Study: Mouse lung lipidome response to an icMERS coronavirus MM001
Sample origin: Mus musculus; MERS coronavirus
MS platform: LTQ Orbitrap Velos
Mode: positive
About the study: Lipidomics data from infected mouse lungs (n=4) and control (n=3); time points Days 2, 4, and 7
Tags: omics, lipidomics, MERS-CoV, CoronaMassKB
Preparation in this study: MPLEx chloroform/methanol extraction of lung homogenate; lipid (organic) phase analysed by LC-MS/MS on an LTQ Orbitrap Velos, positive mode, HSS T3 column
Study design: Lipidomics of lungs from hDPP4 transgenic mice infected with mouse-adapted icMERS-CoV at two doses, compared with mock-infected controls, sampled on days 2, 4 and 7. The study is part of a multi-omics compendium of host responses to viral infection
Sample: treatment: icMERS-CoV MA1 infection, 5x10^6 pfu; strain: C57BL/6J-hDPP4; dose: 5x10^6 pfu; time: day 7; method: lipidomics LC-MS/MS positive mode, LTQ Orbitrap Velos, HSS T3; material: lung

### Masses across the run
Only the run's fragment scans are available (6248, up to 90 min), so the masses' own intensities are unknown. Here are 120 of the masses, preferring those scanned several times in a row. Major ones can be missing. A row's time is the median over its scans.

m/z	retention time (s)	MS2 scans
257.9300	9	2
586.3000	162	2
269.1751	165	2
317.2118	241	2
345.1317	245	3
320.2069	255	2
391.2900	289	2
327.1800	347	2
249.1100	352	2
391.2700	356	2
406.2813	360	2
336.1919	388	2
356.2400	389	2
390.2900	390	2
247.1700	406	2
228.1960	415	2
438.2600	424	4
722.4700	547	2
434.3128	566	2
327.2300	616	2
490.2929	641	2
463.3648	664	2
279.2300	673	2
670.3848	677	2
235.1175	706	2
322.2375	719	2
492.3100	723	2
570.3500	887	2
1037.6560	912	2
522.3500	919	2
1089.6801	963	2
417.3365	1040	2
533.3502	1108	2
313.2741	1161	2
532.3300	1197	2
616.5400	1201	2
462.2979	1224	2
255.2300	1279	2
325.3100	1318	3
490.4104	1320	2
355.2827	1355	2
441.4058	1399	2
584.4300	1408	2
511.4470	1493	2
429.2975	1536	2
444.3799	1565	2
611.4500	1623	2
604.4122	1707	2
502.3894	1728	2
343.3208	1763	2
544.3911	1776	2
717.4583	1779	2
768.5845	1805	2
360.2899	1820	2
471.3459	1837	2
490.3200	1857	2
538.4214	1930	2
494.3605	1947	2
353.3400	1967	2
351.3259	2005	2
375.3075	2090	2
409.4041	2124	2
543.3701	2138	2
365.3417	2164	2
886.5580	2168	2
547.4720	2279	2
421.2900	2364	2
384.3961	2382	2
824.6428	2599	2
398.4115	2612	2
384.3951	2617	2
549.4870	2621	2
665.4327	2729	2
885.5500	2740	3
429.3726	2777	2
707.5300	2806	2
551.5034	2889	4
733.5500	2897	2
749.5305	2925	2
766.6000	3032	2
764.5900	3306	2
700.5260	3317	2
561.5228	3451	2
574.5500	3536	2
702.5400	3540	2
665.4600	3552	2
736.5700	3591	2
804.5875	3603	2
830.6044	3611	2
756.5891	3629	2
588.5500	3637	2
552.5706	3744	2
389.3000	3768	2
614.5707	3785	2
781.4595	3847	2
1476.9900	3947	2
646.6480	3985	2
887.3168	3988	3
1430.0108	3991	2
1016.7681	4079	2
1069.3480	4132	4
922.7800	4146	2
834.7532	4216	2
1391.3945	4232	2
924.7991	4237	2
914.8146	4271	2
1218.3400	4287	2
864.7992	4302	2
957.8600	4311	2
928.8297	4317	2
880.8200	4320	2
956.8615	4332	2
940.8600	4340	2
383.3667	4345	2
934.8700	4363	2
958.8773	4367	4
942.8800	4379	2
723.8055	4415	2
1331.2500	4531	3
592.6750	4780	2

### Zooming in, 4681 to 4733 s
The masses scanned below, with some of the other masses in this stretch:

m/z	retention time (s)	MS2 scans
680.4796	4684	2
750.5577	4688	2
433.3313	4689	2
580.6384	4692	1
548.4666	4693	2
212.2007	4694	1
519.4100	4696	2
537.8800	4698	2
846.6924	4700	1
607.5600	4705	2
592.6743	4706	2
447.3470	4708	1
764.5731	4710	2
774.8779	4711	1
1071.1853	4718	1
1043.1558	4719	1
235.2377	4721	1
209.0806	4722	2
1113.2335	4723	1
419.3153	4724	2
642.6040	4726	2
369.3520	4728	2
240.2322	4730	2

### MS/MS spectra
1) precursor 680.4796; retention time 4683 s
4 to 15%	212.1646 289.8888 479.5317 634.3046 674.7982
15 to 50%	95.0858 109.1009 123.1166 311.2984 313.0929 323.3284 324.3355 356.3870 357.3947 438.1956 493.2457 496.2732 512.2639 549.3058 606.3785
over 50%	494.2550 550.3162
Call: Low-mass fragments fit 123.1166 C9H15+, 109.1009 C8H13+, 95.0858 C7H11+.

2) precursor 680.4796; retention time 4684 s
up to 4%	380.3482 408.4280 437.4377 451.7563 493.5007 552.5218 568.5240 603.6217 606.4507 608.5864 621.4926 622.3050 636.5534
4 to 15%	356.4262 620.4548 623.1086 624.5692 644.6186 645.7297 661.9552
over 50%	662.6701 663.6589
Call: Tentative composition C42H67NO4P+. Another ion of the same compound would help confirm this.

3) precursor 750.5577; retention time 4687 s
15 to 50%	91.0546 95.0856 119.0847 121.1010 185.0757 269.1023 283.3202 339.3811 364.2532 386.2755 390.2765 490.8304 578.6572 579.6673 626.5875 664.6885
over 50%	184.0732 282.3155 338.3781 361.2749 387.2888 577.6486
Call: Low-mass fragments fit 121.1010 C9H13+, 95.0856 C7H11+, 91.0546 C7H7+. Commonly read as 91.0546 (benzyl or tropylium), though other structures fit.

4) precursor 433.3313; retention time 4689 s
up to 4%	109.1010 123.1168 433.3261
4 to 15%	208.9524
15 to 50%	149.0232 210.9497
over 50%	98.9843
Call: Tentative composition C27H45O4+. This scan alone may not settle the call. Some main peaks are unassigned, so the spectrum may be mixed.

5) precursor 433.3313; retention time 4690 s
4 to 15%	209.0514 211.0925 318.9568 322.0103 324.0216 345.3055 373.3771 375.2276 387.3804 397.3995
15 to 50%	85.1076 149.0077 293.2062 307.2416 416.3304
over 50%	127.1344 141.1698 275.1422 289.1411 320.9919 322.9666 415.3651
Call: Tentative composition C27H45O4+. This scan alone may not settle the call. Some main peaks are unassigned, so the spectrum may be mixed.

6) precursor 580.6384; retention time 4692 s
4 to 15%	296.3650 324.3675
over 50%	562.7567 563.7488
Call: Tentative composition C39H82NO+.

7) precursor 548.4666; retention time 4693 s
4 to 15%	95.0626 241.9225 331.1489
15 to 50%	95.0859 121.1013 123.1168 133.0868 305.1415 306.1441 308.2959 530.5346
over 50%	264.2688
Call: Tentative composition C34H62NO4+. Estimated probability 0.55.
Annotated peaks:
  m/z 95.0859 C7H11+
  m/z 121.1013 C9H13+
  m/z 123.1168 C9H15+
  m/z 264.2688 C18H34N+
  m/z 308.2959 C20H38NO+

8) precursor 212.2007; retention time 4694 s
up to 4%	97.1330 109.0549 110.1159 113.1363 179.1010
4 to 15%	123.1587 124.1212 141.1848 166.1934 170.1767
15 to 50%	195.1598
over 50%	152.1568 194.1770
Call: Ion formula C13H26NO+; adduct and structure open. Estimated probability 0.92.

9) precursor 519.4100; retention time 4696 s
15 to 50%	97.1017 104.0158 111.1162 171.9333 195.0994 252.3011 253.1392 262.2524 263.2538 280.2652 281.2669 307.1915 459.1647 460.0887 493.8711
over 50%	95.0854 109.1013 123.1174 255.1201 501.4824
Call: Low-mass fragments fit 123.1174 C9H15+, 111.1162 C8H15+, 109.1013 C8H13+, 97.1017 C7H13+, 95.0854 C7H11+.

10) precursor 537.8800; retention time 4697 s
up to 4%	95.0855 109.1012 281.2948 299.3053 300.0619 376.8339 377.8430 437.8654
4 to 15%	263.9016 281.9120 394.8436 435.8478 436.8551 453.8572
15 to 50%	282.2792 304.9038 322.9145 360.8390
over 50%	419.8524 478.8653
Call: Likely inorganic or metal-containing ion. Estimated probability 0.80.

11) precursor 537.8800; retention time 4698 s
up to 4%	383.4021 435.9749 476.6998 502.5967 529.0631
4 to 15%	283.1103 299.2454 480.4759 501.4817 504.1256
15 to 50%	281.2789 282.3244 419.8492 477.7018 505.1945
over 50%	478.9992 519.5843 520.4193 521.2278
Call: Likely inorganic or metal-containing ion. This scan alone may not settle the call. Estimated probability 0.78.

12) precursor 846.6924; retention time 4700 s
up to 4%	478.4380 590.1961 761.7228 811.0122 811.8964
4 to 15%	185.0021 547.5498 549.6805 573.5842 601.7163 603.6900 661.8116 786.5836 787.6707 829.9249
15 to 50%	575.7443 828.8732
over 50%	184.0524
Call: Tentatively the lipid PC 40:0 (C48H96NO8P, [M+H]+). Estimated probability 0.56.

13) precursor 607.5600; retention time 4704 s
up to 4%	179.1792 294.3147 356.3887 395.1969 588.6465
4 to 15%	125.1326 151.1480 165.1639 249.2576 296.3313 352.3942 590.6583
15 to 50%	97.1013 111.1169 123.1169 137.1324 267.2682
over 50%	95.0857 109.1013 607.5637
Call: Formula candidates: C38H75N2OS+, score 0.60. If right, neutral C38H74N2OS, [M+H]+. Under C38H75N2OS+: peaks explained: 352.3942 C24H50N+, 296.3313 C20H42N+, 267.2682 C18H35O+, 249.2576 C18H33+, 165.1639 C12H21+, 151.1480 C11H19+, 137.1324 C10H17+, 125.1326 C9H17+, 123.1169 C9H15+, 111.1169 C8H15+, 109.1013 C8H13+, 97.1013 C7H13+, 95.0857 C7H11+.

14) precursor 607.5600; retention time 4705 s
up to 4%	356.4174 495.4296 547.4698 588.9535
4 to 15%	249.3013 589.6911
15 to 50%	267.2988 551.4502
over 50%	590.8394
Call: Tentative composition C39H75O4+. This scan alone may not settle the call.

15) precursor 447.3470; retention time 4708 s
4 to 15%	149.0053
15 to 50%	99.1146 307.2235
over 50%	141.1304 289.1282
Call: Tentative composition C28H47O4+. Some main peaks are unassigned, so the spectrum may be mixed.

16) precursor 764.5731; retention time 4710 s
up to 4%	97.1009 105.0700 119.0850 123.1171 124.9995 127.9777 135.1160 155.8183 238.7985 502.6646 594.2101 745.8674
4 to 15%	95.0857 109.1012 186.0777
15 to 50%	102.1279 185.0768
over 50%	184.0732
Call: Low-mass fragments fit 109.1012 C8H13+, 102.1279 C6H16N+, 95.0857 C7H11+.

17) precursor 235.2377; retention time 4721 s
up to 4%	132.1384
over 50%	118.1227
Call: Tentative composition C12H31N2O2+. Estimated probability 0.81.
Annotated peaks:
  m/z 118.1227 C6H16NO+

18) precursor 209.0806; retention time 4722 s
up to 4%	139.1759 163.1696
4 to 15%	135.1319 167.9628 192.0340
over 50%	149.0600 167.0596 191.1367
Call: Tentative composition C11H13O4+. Some main peaks are unassigned, so the spectrum may be mixed.

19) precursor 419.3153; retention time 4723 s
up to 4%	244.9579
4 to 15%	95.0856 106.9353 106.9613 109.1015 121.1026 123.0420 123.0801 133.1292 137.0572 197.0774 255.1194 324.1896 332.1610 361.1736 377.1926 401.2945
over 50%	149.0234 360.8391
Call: Tentative composition C26H43O4+. This scan alone may not settle the call.

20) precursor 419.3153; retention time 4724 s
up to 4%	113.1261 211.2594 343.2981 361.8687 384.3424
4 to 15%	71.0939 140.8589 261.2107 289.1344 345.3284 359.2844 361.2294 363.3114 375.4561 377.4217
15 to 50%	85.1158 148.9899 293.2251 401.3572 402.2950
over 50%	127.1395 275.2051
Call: Tentative composition C26H43O4+. This scan alone may not settle the call. Some main peaks are unassigned, so the spectrum may be mixed.

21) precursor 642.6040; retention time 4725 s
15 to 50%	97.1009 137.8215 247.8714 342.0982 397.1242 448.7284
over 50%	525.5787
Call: Tentative composition C39H80NO5+. This scan alone may not settle the call.

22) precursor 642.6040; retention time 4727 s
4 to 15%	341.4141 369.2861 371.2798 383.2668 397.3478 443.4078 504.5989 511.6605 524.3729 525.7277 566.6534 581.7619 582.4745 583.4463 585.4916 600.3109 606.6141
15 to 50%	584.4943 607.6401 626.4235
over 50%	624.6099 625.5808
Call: Tentative composition C39H80NO5+.

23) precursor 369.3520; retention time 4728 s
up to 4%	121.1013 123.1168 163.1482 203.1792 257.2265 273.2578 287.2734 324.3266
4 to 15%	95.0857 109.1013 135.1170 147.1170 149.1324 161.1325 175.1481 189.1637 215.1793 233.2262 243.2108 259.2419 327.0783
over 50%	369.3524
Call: Ion formula C27H45+; adduct and structure open. Estimated probability 1.00.
Annotated peaks:
  m/z 95.0857 C7H11+
  m/z 109.1013 C8H13+
  m/z 121.1013 C9H13+
  m/z 123.1168 C9H15+
  m/z 135.1170 C10H15+
  m/z 147.1170 C11H15+
  m/z 149.1324 C11H17+
  m/z 161.1325 C12H17+
  m/z 163.1482 C12H19+
  m/z 175.1481 C13H19+
  m/z 189.1637 C14H21+
  m/z 203.1792 C15H23+
  m/z 215.1793 C16H23+
  m/z 233.2262 C17H29+
  m/z 243.2108 C18H27+
  m/z 257.2265 C19H29+
  m/z 259.2419 C19H31+
  m/z 273.2578 C20H33+
  m/z 287.2734 C21H35+
  m/z 369.3524 precursor

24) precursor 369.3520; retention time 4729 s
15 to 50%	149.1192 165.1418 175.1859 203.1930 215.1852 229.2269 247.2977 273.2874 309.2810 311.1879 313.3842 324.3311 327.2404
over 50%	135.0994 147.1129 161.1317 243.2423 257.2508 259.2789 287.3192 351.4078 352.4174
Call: Ion formula C27H45+; adduct and structure open. This scan alone may not settle the call. Some main peaks are unassigned, so the spectrum may be mixed.

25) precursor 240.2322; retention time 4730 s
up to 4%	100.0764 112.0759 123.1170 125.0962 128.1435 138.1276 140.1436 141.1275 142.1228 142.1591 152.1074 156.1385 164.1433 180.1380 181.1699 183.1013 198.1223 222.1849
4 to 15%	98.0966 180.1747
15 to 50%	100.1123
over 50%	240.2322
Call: C15H30NO+; most likely C15H29NO as [M+H]+. No structure assigned. Estimated probability 0.92.
Annotated peaks:
  m/z 98.0966 C6H12N+
  m/z 100.1123 C6H14N+
  m/z 123.1170 C9H15+
  m/z 141.1275 C9H17O+
  m/z 142.1228 C8H16NO+
  m/z 142.1591 C9H20N+
  m/z 156.1385 C9H18NO+
  m/z 180.1747 C12H22N+
  m/z 240.2322 precursor

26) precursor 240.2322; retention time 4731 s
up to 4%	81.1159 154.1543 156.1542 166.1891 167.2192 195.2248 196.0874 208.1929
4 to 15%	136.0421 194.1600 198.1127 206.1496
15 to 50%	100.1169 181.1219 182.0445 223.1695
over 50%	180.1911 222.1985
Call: Tentative composition C15H30NO+. Some main peaks are unassigned, so the spectrum may be mixed.

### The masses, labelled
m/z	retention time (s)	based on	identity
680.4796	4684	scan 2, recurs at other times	tentatively C42H67NO4P+ (perhaps background, or a peak's tail)
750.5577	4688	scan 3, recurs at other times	unlabelled (perhaps background, or a peak's tail)
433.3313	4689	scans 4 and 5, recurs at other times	tentatively C27H45O4+ (the spectrum may be mixed) (perhaps background, or a peak's tail)
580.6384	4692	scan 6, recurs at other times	tentatively C39H82NO+ (perhaps background, or a peak's tail)
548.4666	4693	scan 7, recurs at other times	tentatively C34H62NO4+ (perhaps background, or a peak's tail)
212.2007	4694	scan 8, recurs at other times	C13H26NO+ (perhaps background, or a peak's tail)
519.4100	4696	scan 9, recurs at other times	unlabelled (perhaps background, or a peak's tail)
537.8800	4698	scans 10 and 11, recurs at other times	probably an inorganic or metal-containing ion (perhaps background, or a peak's tail)
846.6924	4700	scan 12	tentatively PC 40:0, C48H96NO8P [M+H]+
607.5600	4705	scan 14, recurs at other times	tentatively C39H75O4+ (perhaps background, or a peak's tail)
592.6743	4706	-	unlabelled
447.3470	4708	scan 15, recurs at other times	tentatively C28H47O4+ (the spectrum may be mixed) (perhaps background, or a peak's tail)
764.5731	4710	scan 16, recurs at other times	unlabelled (perhaps background, or a peak's tail)
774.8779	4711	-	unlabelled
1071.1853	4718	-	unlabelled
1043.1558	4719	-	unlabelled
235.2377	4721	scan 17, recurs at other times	tentatively C12H31N2O2+ (perhaps background, or a peak's tail)
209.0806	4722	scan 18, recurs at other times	tentatively C11H13O4+ (the spectrum may be mixed) (perhaps background, or a peak's tail)
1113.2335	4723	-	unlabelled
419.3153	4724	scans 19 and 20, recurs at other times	tentatively C26H43O4+ (perhaps background, or a peak's tail)
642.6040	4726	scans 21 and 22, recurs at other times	tentatively C39H80NO5+ (perhaps background, or a peak's tail)
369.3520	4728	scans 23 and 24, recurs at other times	C27H45+ (perhaps background, or a peak's tail)
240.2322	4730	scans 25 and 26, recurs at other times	probably C15H29NO [M+H]+ (perhaps background, or a peak's tail)